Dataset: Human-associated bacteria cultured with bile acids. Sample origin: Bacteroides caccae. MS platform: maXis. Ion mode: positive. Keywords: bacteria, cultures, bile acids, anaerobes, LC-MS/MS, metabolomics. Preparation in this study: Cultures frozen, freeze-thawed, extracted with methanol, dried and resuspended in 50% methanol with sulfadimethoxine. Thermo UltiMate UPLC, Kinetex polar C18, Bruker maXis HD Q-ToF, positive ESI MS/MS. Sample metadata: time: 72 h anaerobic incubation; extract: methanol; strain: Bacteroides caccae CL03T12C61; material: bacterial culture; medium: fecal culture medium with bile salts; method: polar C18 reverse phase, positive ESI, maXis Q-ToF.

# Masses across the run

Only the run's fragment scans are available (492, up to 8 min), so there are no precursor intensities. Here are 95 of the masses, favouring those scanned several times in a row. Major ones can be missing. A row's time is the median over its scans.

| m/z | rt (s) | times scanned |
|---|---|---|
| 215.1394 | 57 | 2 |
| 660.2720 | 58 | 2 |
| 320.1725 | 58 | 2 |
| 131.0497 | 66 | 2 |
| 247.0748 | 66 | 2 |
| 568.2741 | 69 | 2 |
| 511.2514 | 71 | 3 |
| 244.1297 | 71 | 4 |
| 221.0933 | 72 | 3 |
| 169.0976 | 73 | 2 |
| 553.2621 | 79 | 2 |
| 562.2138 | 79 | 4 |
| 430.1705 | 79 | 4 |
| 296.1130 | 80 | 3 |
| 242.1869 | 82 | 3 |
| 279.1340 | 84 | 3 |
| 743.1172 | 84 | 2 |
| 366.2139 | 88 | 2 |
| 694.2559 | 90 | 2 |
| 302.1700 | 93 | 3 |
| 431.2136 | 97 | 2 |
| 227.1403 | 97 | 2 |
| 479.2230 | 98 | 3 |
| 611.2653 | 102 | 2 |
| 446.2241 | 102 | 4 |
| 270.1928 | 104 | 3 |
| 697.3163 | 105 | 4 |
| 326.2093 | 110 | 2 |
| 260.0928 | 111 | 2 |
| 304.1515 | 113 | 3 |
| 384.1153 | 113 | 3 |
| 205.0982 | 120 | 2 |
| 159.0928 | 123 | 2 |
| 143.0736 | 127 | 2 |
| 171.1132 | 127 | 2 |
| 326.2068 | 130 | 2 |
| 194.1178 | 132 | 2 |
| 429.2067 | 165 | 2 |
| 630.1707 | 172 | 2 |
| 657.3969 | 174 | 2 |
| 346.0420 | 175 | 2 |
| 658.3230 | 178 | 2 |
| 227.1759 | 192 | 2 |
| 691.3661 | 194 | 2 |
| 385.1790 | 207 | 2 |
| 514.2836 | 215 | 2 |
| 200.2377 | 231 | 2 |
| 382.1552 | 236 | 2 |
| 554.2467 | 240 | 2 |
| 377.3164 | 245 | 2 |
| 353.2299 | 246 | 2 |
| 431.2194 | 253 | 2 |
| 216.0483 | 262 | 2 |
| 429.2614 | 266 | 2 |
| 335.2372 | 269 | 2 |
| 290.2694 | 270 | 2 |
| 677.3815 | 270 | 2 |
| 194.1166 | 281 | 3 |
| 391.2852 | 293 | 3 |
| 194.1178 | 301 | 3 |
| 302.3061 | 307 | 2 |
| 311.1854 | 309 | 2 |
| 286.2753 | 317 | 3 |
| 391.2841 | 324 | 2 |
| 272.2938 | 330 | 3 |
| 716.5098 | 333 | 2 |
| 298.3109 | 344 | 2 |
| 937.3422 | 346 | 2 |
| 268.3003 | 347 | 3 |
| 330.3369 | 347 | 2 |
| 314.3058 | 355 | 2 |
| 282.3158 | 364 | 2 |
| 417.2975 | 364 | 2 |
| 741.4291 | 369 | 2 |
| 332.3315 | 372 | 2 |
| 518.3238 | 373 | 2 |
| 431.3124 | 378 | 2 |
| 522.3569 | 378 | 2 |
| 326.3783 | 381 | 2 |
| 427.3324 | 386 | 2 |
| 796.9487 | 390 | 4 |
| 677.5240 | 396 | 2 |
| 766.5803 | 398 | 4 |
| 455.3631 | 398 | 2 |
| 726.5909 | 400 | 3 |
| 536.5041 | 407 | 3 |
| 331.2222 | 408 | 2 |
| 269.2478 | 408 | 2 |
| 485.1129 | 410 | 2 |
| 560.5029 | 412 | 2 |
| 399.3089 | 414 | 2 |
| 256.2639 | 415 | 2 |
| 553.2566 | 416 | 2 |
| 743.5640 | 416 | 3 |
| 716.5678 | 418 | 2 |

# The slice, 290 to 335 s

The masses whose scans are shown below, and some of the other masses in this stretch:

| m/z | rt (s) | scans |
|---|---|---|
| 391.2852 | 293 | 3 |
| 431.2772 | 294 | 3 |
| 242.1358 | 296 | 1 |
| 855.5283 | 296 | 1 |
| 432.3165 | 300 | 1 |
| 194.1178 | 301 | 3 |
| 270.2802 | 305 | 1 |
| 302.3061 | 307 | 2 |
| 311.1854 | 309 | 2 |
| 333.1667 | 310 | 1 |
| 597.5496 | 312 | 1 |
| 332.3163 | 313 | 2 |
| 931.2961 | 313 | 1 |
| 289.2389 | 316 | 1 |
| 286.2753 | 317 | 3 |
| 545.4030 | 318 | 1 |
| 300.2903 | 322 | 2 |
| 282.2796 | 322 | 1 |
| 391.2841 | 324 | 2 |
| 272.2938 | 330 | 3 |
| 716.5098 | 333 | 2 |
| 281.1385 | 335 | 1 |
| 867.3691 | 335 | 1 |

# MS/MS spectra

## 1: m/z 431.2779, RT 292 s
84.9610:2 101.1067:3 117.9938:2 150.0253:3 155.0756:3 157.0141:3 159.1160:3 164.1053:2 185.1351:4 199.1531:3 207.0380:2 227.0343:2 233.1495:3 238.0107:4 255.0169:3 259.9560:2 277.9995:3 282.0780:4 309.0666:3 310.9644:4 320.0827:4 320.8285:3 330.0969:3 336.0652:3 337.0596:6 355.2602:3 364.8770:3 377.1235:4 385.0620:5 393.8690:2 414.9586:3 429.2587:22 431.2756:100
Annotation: Ion formula C24H40NaO5+; adduct and structure open. This scan alone may not settle the call.

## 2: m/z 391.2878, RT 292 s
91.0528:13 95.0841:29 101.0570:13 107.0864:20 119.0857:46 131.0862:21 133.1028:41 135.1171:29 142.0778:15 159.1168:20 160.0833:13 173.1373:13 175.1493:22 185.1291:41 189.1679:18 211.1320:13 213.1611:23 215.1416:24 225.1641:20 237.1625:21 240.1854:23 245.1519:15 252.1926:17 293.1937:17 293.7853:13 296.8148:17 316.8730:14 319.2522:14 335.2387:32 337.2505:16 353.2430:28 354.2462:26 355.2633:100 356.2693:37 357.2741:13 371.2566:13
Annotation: Fragments with one fitting formula: 159.1168 C12H15+, 135.1171 C10H15+, 131.0862 C10H11+, 119.0857 C9H11+, 107.0864 C8H11+. Formula: undetermined. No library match.

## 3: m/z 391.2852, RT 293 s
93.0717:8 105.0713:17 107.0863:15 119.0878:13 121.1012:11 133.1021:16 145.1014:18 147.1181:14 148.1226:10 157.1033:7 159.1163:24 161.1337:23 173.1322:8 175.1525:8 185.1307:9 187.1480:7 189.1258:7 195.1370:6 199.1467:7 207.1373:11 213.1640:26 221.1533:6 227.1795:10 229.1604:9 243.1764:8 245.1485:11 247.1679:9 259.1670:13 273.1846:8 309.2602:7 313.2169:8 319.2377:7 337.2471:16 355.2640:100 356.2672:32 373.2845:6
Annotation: Likely formula C24H40O5 ([M+H-H2O]+, ion C24H39O4+). Class: Steroids and steroid derivatives.
Fragment ions:
355.2640 C24H35O2+ loss of 2 H2O
313.2169 C21H29O2+
309.2602 C23H33+
273.1846 C18H25O2+ loss of C6H14O2
229.1604 C16H21O+ loss of C8H18O3
227.1795 C17H23+ loss of C7H16O4
221.1533 C14H21O2+ loss of C10H18O2
213.1640 C16H21+ loss of C8H18O4
207.1373 C13H19O2+ loss of C11H20O2
187.1480 C14H19+
173.1322 C13H17+
161.1337 C12H17+
159.1163 C12H15+
147.1181 C11H15+
145.1014 C11H13+
133.1021 C10H13+
121.1012 C9H13+
107.0863 C8H11+
Chance of each structure:
3alpha,12alpha-Dihydroxy-5beta-chol-8-en-24-oic Acid, CC(CCC(=O)O)C1CCC2C3=C(CC(O)C21C)C1(C)CCC(O)CC1CC3 as [M+H]+ (0.16)
cholic acid, CC(CCC(=O)O)C1CCC2C3C(O)CC4CC(O)CCC4(C)C3CC(O)C12C as [M+H-H2O]+ (0.10)
avicholic acid, CC(CCC(=O)O)C1C(O)CC2C3C(O)CC4CC(O)CCC4(C)C3CCC21C as [M+H-H2O]+ (0.03)
none of these (0.71)

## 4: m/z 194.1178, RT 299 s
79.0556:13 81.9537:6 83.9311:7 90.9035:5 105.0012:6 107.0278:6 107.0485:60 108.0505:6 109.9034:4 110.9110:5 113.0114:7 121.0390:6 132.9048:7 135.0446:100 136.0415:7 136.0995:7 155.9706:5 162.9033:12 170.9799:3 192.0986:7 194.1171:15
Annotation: Ion formula C11H16NO2+; adduct and structure open. This scan alone may not settle the call.
Fragment ions:
194.1171 C11H16NO2+ (precursor)
135.0446 C8H7O2+ loss of C3H9N
107.0485 C7H7O+ loss of C4H9NO

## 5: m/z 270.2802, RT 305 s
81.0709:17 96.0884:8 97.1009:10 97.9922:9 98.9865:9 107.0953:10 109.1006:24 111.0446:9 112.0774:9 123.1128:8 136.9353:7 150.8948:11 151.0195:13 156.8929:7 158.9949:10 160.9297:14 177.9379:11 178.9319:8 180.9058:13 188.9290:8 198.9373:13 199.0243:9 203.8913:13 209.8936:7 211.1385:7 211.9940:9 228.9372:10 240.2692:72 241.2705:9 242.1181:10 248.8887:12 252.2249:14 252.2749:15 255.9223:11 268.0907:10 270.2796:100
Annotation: Tentative composition C17H36NO+.

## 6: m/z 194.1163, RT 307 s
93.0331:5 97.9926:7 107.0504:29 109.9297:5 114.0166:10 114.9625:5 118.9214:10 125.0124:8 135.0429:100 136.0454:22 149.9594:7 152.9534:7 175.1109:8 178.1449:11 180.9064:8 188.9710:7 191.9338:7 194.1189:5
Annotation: Ion formula C11H16NO2+; adduct and structure open. This scan alone may not settle the call.

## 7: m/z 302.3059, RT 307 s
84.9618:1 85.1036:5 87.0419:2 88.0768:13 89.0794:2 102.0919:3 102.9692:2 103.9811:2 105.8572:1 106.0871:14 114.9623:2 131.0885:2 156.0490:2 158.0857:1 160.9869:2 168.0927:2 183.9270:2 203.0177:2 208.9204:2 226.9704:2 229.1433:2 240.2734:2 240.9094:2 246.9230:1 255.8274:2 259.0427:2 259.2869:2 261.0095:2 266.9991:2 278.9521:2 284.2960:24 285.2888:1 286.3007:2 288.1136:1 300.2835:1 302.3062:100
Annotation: Ion formula C18H40NO2+; adduct and structure open.
Fragment ions:
302.3062 C18H40NO2+ (precursor)
284.2960 C18H38NO+ loss of H2O
106.0871 C4H12NO2+ loss of C14H28
102.0919 C5H12NO+
88.0768 C4H10NO+

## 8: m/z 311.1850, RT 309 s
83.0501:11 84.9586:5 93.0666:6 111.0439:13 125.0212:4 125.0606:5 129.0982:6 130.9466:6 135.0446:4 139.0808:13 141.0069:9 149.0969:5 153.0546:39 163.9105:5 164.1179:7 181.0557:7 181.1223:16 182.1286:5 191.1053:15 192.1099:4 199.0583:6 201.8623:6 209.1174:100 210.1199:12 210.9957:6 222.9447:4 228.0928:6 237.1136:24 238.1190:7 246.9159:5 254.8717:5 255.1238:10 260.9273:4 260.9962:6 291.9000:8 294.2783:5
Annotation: Tentative composition C17H27O5+. This scan alone may not settle the call.
Fragment ions:
255.1238 C13H19O5+ loss of C4H8
237.1136 C13H17O4+ loss of C4H10O
209.1174 C12H17O3+ loss of C5H10O2
181.1223 C11H17O2+ loss of C6H10O3
153.0546 C8H9O3+ loss of C9H18O2
149.0969 C10H13O+ loss of C7H14O4
135.0446 C8H7O2+ loss of C9H20O3
125.0606 C7H9O2+ loss of C10H18O3
111.0439 C6H7O2+
83.0501 C5H7O+

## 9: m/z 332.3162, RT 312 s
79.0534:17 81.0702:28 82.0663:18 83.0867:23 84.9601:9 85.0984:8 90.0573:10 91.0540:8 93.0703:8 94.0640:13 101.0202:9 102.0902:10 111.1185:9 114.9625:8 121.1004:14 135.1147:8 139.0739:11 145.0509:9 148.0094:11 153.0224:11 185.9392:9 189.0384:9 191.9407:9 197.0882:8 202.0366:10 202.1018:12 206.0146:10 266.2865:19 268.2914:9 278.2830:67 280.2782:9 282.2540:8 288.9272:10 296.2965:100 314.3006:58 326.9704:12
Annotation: Ion formula C19H42NO3+; adduct and structure open.

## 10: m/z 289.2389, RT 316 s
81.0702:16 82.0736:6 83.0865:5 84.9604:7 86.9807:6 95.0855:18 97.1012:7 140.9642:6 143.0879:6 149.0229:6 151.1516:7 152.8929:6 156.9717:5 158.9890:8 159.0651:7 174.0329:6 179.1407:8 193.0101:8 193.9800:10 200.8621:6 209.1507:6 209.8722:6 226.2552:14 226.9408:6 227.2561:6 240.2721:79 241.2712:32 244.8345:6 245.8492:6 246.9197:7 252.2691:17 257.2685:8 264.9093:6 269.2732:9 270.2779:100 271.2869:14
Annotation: Tentative composition C16H33O4+. This scan alone may not settle the call. Much of the strong signal is not assigned to this ion.

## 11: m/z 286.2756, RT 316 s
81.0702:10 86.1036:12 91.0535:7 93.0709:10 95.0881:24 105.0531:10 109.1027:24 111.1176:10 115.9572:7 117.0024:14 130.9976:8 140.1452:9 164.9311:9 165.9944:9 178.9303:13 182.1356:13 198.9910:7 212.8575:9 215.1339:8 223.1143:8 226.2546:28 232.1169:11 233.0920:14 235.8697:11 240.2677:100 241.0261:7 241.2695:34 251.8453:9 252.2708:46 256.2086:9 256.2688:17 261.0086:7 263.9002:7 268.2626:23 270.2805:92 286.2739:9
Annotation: Ion formula C17H36NO2+; adduct and structure open. This scan alone may not settle the call.

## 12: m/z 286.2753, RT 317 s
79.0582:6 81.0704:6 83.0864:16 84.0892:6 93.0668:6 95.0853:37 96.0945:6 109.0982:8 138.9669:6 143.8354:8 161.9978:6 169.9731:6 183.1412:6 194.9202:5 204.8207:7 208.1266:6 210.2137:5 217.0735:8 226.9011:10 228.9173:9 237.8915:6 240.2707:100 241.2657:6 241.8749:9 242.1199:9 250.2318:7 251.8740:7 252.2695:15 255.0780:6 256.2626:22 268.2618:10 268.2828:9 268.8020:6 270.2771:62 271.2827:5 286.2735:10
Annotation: Tentative composition C17H36NO2+.

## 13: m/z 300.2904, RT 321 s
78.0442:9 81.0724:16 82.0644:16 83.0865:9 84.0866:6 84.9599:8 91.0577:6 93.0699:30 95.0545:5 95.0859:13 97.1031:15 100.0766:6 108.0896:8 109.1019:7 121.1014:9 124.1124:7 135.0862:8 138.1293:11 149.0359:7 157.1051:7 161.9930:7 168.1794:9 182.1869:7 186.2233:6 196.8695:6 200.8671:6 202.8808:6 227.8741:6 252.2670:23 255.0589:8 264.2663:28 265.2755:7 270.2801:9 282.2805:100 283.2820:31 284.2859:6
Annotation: Ion formula C18H38NO2+; adduct and structure open.
Fragment ions:
282.2805 C18H36NO+ loss of H2O
270.2801 C17H36NO+ loss of CH2O
124.1124 C8H14N+
121.1014 C9H13+
109.1019 C8H13+
100.0766 C5H10NO+
95.0859 C7H11+
93.0699 C7H9+
83.0865 C6H11+
82.0644 C5H8N+

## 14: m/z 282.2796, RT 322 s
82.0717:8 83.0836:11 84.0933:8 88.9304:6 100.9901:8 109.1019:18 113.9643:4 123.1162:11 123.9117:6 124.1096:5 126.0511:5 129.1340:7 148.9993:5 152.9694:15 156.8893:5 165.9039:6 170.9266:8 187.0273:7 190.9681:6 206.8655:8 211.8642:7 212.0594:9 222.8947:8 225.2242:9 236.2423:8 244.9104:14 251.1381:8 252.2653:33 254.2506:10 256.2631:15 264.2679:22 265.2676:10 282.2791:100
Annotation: Tentative composition C18H36NO+.

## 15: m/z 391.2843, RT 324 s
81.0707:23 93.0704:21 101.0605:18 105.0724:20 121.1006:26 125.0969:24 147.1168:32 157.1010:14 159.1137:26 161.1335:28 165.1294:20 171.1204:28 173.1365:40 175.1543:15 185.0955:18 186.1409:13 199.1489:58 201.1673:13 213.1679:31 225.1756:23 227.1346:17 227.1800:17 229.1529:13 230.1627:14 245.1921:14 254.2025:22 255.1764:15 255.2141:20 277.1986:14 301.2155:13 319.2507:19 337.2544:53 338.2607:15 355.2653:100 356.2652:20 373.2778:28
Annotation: Ion formula C24H39O4+; adduct and structure open.

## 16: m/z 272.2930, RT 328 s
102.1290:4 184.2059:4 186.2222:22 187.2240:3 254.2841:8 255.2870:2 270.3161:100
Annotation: Likely formula C17H37NO ([M+H]+, ion C17H38NO+). Much of the strong signal is not assigned to this ion.

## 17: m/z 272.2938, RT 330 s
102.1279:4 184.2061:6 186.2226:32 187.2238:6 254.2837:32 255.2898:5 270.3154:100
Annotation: Likely formula C17H37NO ([M+H]+, ion C17H38NO+). Much of the strong signal is not assigned to this ion.

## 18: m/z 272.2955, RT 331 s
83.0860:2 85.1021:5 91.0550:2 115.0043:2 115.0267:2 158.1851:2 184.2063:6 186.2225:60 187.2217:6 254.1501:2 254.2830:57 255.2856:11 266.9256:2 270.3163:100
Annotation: Ion formula C17H38NO+; adduct and structure open.

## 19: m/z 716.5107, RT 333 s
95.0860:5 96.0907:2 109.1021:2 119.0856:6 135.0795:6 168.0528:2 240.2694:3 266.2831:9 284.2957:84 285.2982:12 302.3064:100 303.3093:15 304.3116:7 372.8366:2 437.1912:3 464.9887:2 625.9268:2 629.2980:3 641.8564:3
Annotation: Tentative formulas, best first: C42H70NO8+ 0.55. If right, neutral C42H69NO8, [M+H]+. If C42H70NO8+: assigned product ions: 302.3064 C18H40NO2+, 284.2957 C18H38NO+, 119.0856 C9H11+, 95.0860 C7H11+. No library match.

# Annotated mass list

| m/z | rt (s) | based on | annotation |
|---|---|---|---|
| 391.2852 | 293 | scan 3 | probably C24H40O5 [M+H-H2O]+ |
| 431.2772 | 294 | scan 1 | probably C24H40NaO5+ |
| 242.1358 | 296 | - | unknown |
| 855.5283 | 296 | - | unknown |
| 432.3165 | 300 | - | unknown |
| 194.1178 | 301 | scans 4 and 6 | probably C11H16NO2+ |
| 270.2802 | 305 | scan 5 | tentatively C17H36NO+ |
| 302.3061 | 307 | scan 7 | C18H40NO2+ |
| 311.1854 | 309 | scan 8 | tentatively C17H27O5+ |
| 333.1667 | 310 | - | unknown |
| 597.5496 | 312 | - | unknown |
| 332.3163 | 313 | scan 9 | probably C19H42NO3+ |
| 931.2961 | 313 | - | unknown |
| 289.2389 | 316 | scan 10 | tentatively C16H33O4+ (the spectrum may be mixed) |
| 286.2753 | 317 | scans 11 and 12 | probably C17H36NO2+ |
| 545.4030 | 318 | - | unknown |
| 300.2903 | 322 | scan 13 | C18H38NO2+ |
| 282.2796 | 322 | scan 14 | tentatively C18H36NO+ |
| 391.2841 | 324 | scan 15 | probably C24H39O4+ |
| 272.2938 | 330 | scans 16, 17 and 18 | probably C17H37NO [M+H]+ (the spectrum may be mixed) |
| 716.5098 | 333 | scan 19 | unknown |
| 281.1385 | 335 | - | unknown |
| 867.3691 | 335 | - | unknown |